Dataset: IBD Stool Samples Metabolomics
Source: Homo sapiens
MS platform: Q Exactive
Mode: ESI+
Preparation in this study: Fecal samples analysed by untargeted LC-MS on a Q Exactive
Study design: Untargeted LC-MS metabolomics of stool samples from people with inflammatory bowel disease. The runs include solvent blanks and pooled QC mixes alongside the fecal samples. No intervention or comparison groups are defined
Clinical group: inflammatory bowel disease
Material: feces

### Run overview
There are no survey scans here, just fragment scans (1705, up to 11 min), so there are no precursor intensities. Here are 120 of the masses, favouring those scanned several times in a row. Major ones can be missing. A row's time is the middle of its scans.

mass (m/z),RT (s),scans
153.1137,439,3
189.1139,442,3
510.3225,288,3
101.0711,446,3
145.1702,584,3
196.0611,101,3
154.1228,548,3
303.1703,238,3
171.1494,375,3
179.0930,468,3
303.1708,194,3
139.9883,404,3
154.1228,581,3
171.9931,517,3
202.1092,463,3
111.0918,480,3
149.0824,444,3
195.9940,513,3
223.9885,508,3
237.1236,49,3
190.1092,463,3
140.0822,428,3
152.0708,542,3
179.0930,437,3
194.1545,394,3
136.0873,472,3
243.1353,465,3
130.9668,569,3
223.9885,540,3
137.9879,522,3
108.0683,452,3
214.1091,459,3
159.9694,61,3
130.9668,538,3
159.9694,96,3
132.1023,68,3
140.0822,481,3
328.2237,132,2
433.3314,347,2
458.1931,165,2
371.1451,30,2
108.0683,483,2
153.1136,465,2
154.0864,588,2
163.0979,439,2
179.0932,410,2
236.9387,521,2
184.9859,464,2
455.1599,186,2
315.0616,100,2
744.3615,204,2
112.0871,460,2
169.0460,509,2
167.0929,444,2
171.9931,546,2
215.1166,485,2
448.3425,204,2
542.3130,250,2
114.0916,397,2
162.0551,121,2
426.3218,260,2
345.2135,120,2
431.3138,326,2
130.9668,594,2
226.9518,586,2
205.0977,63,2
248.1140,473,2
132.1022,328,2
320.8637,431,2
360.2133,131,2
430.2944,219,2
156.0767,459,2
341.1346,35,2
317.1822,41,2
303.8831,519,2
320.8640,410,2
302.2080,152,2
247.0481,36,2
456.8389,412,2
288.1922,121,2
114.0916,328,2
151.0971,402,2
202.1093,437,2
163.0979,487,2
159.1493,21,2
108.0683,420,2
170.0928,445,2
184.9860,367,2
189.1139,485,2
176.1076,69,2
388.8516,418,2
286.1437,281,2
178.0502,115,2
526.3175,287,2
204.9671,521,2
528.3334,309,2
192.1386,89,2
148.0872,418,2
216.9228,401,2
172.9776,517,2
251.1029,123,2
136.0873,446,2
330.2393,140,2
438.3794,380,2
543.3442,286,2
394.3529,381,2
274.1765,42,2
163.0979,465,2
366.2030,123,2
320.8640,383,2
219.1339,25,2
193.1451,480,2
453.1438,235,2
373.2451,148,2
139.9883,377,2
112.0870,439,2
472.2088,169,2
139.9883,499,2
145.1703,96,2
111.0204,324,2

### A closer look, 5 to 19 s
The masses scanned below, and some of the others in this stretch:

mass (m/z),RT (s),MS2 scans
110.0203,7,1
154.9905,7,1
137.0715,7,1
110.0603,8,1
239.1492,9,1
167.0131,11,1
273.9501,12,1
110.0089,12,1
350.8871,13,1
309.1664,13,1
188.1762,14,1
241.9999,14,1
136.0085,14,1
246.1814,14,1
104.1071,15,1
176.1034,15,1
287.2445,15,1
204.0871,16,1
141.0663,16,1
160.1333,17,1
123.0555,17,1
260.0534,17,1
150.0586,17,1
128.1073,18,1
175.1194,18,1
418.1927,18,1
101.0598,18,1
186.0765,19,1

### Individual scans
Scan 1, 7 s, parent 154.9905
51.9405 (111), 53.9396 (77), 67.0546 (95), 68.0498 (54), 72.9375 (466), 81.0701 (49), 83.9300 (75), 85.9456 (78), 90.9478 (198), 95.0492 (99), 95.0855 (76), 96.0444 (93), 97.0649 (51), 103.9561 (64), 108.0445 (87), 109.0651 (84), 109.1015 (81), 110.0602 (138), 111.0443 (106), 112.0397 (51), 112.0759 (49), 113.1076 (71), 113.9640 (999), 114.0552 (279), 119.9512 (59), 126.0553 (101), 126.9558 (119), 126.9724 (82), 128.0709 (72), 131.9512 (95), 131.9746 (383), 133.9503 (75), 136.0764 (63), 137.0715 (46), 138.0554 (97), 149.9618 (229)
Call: Reads as iron adduct ion (FeC4H7N2O+). Confidence 0.97.

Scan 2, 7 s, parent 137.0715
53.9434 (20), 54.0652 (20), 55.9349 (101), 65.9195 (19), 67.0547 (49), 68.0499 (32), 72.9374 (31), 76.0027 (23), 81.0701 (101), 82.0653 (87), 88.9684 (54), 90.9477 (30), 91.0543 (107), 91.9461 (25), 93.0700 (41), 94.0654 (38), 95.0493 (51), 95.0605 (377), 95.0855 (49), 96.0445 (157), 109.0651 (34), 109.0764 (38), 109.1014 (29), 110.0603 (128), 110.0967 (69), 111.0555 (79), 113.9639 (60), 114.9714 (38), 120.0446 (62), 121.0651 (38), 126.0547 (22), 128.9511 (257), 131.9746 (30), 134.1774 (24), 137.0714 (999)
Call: Tentative composition C7H9N2O+. A better scan would help confirm this. Confidence 0.75.

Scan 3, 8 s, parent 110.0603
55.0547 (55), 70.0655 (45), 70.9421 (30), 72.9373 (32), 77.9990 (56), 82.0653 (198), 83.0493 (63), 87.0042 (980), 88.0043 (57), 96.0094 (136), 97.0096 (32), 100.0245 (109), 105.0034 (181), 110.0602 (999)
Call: Tentative composition C6H8NO+. A better scan would help confirm this. Much of the strong signal is not assigned to this ion.

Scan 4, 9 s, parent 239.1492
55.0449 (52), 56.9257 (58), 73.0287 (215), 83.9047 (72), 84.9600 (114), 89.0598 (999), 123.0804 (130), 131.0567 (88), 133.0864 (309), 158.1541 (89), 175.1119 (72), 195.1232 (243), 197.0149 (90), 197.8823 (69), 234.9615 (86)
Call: Fragment formulas: 195.1232 C8H19O5+, 133.0864 C6H13O3+, 89.0598 C4H9O2+. [M+H]+ of C10H22O6; best candidate, uncertain: pentaethylene glycol, OCCOCCOCCOCCOCCO. Confidence 0.58. Class: Organooxygen compounds.
Possible structures for C10H22O6 [M+H]+ (probability):
- pentaethylene glycol, OCCOCCOCCOCCOCCO, p=0.58
- other, p=0.42

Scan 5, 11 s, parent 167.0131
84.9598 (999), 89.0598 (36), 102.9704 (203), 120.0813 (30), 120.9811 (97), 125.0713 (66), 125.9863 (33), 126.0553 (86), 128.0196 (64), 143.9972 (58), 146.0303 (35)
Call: Reads as calcium adduct ion (CaC5H7N2O2+). Confidence 0.65.

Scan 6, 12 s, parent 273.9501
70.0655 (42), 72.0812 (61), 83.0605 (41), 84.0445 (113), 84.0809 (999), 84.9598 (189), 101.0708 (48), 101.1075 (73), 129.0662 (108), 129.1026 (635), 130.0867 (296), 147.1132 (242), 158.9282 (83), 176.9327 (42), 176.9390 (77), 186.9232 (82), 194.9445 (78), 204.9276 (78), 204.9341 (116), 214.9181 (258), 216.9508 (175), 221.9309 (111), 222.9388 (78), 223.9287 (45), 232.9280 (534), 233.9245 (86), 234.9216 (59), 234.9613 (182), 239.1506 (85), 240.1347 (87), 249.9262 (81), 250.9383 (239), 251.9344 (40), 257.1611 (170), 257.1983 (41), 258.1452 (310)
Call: Reads as inorganic or metal-containing ion. A better scan would help confirm this. Confidence 0.78.

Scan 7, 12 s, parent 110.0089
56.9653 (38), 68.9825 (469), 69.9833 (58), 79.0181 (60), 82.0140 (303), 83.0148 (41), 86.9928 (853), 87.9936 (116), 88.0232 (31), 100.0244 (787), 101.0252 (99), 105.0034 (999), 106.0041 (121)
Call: Reads as magnesium adduct ion (MgC3H4NO2+). Confidence 0.96.

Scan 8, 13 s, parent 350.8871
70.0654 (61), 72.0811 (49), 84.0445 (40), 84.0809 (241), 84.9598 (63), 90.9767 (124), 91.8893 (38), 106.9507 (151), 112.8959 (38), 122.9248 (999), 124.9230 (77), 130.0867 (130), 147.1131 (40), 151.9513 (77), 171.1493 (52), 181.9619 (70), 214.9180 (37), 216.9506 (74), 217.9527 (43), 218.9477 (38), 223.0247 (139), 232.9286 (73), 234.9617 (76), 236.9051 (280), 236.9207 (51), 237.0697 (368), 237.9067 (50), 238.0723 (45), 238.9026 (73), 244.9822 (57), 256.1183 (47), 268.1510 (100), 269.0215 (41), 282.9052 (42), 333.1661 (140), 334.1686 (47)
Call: Reads as inorganic or metal-containing ion. Confidence 0.80.

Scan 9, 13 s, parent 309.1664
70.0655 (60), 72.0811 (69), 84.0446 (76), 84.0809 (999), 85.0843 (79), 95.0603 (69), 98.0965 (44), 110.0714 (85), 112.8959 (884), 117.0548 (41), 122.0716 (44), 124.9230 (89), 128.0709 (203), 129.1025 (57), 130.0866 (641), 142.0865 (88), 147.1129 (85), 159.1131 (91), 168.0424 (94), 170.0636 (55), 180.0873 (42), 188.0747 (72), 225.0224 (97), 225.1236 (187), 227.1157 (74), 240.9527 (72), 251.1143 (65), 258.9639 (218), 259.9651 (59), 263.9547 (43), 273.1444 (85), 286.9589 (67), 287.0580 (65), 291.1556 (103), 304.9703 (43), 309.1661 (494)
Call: Peaks explained: 225.1236 C11H17N2O3+, 130.0866 C6H12NO2+, 128.0709 C6H10NO2+, 84.0809 C5H10N+. Ion C12H25N2O7+, likely [M+H]+ of C12H24N2O7; structure open. Confidence 0.93. Class: Carboxylic acids and derivatives.
Possible structures for C12H24N2O7 [M+H]+ (probability):
- fructosyl-lysine, NC(CCCCNCC(=O)C(O)C(O)C(O)CO)C(=O)O, p=0.11
- NCCCCC(NC(=O)C(O)CC(O)C(O)CO)C(=O)O (in silico), p=0.07
- NCCCCC(NCC(=O)C(O)C(O)C(O)CO)C(=O)O, p=0.05
- other, p=0.77

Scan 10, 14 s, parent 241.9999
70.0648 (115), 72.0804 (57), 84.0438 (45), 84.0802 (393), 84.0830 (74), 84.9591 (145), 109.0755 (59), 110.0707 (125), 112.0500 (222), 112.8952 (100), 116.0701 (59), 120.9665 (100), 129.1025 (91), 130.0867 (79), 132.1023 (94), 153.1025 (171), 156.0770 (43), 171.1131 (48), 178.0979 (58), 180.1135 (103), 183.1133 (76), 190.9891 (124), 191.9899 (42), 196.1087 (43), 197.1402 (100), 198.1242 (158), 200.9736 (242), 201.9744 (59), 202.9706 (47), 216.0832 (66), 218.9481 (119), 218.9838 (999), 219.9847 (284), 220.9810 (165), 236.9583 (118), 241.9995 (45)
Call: Reads as inorganic or metal-containing ion. A better scan would help confirm this. Confidence 0.78.

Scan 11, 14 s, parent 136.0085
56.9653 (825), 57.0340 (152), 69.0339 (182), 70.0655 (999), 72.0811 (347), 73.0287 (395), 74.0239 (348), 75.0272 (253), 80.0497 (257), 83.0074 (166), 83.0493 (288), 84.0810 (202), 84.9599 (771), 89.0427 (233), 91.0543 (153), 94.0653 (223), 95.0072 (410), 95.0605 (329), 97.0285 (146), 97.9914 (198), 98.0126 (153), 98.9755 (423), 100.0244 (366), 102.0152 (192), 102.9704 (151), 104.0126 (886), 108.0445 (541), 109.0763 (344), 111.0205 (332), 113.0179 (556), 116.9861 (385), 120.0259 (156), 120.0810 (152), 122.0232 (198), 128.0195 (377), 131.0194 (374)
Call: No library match. Formula: undetermined. Low-mass fragments fit 74.0239 C2H4NO2+, 73.0287 C3H5O2+, 57.0340 C3H5O+.

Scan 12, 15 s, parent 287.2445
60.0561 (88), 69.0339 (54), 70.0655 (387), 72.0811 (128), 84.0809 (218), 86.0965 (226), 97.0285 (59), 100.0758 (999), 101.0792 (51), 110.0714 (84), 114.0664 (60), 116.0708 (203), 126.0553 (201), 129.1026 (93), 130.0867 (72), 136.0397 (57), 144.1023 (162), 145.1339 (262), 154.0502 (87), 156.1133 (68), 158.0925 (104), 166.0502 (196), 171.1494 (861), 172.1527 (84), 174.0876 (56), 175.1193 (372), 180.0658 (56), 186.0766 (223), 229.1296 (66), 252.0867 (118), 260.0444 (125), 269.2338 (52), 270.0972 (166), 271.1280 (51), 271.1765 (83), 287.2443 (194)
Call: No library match. Candidate ion formulas, none certain: C14H31N4O2+ 0.77. If right, neutral C14H30N4O2, [M+H]+. Under C14H31N4O2+: assigned ions: 175.1193 C6H15N4O2+, 171.1494 C9H19N2O+, 145.1339 C7H17N2O+, 100.0758 C5H10NO+, 86.0965 C5H12N+, 70.0655 C4H8N+.

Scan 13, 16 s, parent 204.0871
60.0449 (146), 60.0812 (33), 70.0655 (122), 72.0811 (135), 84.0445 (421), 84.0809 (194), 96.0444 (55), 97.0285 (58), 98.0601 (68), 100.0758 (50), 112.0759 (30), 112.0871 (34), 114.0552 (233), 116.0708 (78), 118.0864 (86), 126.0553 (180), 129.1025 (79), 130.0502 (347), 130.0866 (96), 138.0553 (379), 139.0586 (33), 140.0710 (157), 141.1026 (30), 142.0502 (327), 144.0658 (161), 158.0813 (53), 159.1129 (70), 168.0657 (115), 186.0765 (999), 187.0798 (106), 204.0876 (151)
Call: Fragments: 186.0765 C8H12NO4+, 138.0553 C7H8NO2+, 130.0502 C5H8NO3+, 84.0445 C4H6NO+. Ion C8H14NO5+, likely [M+H]+ of C8H13NO5; structure open. Confidence 0.85. Class: Carboxylic acids and derivatives.

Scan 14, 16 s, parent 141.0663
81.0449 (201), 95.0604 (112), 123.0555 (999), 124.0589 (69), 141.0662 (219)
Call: Fragment formulas: 123.0555 C6H7N2O+, 95.0604 C5H7N2+, 81.0449 C4H5N2+. [M+H]+ of C6H8N2O2; best candidate, uncertain: imidazole propionate, O=C(O)CCc1c[nH]cn1. Confidence 0.53.
Possible structures for C6H8N2O2 [M+H]+ (probability):
- imidazole propionate, O=C(O)CCc1c[nH]cn1, p=0.53
- 2-(1,2-dihydropyrazin-2-yl)acetic acid, O=C(O)CC1C=NC=CN1, p=0.05
- other, p=0.42

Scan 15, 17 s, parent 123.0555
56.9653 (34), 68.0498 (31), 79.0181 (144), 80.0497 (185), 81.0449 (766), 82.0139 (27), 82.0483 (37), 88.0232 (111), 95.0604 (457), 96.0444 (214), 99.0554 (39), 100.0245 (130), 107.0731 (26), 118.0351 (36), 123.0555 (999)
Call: Assigned ions: 96.0444 C5H6NO+, 95.0604 C5H7N2+, 81.0449 C4H5N2+, 80.0497 C5H6N+, 79.0181 C5H3O+, 68.0498 C4H6N+. Ion C6H7N2O+, likely [M+H]+ of C6H6N2O; structure open. Confidence 0.85.
Possible structures (probability):
- 2-Acetylpyrazine, CC(=O)c1cnccn1 as [M+H]+, p=0.40
- imidazole propionate, O=C(O)CCc1c[nH]cn1 as [M+H-H2O]+, p=0.07
- other, p=0.53

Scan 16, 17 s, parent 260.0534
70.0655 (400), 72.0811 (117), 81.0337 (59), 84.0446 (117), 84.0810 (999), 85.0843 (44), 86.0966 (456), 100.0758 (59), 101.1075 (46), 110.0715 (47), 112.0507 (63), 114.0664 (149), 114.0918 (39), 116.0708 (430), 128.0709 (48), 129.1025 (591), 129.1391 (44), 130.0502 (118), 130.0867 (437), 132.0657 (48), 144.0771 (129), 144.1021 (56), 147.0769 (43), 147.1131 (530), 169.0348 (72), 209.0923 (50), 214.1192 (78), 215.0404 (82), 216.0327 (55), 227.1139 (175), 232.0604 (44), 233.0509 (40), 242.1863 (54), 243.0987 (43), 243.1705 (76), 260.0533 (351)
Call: Tentative composition C6H15NO8P+. This spectrum alone may not be enough to confirm it. Confidence 0.68.
Possible structures for C6H14NO8P [M+H]+ (probability):
- glycero-3-phosphoserine, NC(COP(=O)(O)OCC(O)CO)C(=O)O, p=0.46
- other, p=0.54

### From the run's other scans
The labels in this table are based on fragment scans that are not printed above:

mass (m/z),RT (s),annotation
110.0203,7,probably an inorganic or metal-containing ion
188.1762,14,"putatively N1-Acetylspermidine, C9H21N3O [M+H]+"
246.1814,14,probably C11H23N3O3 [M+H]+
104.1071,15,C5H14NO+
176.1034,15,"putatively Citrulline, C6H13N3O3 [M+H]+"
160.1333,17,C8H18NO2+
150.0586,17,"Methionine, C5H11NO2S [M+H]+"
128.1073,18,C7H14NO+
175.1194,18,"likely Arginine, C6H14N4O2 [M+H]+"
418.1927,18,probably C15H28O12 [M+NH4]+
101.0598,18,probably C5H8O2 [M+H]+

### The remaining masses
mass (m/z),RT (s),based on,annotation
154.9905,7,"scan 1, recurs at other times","probably an iron adduct ion (perhaps background, or a peak's tail)"
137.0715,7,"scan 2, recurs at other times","tentatively C7H9N2O+ (perhaps background, or a peak's tail)"
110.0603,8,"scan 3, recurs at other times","tentatively C6H8NO+ (the spectrum may be mixed) (perhaps background, or a peak's tail)"
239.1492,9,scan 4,"tentatively pentaethylene glycol, C10H22O6 [M+H]+, usually a lab contaminant"
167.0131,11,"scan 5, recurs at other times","probably a calcium adduct ion (perhaps background, or a peak's tail)"
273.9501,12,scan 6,probably an inorganic or metal-containing ion
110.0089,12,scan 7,probably a magnesium adduct ion
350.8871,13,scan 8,probably an inorganic or metal-containing ion
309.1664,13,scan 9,probably C12H24N2O7 [M+H]+
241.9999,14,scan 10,probably an inorganic or metal-containing ion
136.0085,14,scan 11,not assigned
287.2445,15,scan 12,not assigned
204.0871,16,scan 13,probably C8H13NO5 [M+H]+
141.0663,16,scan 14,"tentatively imidazole propionate, C6H8N2O2 [M+H]+"
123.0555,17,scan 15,probably C6H6N2O [M+H]+
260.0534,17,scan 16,tentatively C6H15NO8P+
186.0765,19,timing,probably [M+H-H2O]+ of the molecule that gives 204.0871 (C8H13NO5)

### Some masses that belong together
- At 16 s, 2 masses probably come from one molecule, C8H13NO5: 204.0871 [M+H]+ and 186.0765 [M+H-H2O]+.